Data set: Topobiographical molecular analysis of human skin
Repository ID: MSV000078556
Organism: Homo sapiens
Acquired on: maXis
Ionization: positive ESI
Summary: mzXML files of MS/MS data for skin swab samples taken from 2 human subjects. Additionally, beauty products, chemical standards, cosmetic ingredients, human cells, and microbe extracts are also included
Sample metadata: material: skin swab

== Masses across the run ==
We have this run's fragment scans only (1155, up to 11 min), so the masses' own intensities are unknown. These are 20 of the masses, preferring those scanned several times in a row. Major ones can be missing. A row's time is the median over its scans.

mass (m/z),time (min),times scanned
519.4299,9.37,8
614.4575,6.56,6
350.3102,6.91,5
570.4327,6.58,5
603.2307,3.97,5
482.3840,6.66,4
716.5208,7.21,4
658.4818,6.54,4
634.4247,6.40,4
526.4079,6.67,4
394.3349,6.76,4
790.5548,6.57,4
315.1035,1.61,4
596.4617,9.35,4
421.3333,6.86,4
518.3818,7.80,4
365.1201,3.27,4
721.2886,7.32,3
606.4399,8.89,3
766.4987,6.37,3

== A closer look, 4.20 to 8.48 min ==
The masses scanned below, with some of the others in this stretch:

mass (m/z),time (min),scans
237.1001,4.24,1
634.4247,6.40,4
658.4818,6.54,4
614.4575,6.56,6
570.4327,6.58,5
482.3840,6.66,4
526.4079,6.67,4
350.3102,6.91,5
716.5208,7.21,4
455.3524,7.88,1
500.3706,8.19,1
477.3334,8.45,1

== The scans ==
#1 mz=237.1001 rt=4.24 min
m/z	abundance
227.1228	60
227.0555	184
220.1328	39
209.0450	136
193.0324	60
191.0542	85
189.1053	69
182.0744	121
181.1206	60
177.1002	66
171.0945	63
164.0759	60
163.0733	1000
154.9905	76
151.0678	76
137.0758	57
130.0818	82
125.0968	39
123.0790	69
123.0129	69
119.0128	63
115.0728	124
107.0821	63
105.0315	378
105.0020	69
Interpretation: Best ion formula, uncertain: C10H18KN2O2+. This ion alone may not settle the call.
Assigned peaks: 123.0790 = C8H11O+ loss of C2H7KN2O; 107.0821 = C3H11N2O2+ loss of C7H7K; 105.0315 = C7H5O+

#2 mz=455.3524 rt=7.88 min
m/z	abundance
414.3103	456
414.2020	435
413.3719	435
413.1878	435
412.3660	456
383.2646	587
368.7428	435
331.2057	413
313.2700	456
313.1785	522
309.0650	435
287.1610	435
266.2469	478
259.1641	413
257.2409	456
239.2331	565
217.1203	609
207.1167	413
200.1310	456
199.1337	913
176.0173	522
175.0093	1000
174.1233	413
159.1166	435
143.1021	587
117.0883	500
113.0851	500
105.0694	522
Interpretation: Best ion formula, uncertain: C30H47O3+. This ion alone may not settle the call.

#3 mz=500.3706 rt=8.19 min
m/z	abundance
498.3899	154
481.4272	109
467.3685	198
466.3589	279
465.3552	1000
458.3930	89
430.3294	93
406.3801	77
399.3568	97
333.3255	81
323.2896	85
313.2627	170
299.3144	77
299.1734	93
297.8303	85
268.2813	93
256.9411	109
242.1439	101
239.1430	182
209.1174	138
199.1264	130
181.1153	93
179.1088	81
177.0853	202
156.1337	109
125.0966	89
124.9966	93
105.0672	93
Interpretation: Best ion formula, uncertain: C26H55KNO5+. This ion alone may not settle the call.

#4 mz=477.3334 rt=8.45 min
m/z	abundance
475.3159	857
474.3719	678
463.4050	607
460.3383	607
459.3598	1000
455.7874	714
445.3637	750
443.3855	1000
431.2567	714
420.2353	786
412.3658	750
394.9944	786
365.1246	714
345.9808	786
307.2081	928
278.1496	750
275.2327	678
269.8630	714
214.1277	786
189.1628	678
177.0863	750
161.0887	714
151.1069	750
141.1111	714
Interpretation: Best ion formula, uncertain: C30H46NaO3+. This ion alone may not settle the call.

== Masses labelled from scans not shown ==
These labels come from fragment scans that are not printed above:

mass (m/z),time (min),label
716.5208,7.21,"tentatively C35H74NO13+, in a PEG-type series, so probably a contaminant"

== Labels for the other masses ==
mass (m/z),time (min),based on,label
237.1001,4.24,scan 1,tentatively C10H18KN2O2+
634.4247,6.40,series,"probably a PEG-type polymer or detergent, one of a series 44.026 Da apart in neutral mass"
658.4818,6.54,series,"probably a PEG-type polymer or detergent, one of a series 44.026 Da apart in neutral mass"
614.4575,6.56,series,"probably a PEG-type polymer or detergent, one of a series 44.026 Da apart in neutral mass"
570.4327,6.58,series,"probably a PEG-type polymer or detergent, one of a series 44.026 Da apart in neutral mass"
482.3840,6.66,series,"probably a PEG-type polymer or detergent, one of a series 44.026 Da apart in neutral mass"
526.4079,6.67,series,"probably a PEG-type polymer or detergent, one of a series 44.026 Da apart in neutral mass"
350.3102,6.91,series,"probably a PEG-type polymer or detergent, one of a series 44.026 Da apart in neutral mass"
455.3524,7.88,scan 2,tentatively C30H47O3+
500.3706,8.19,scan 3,tentatively C26H55KNO5+
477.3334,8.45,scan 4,tentatively C30H46NaO3+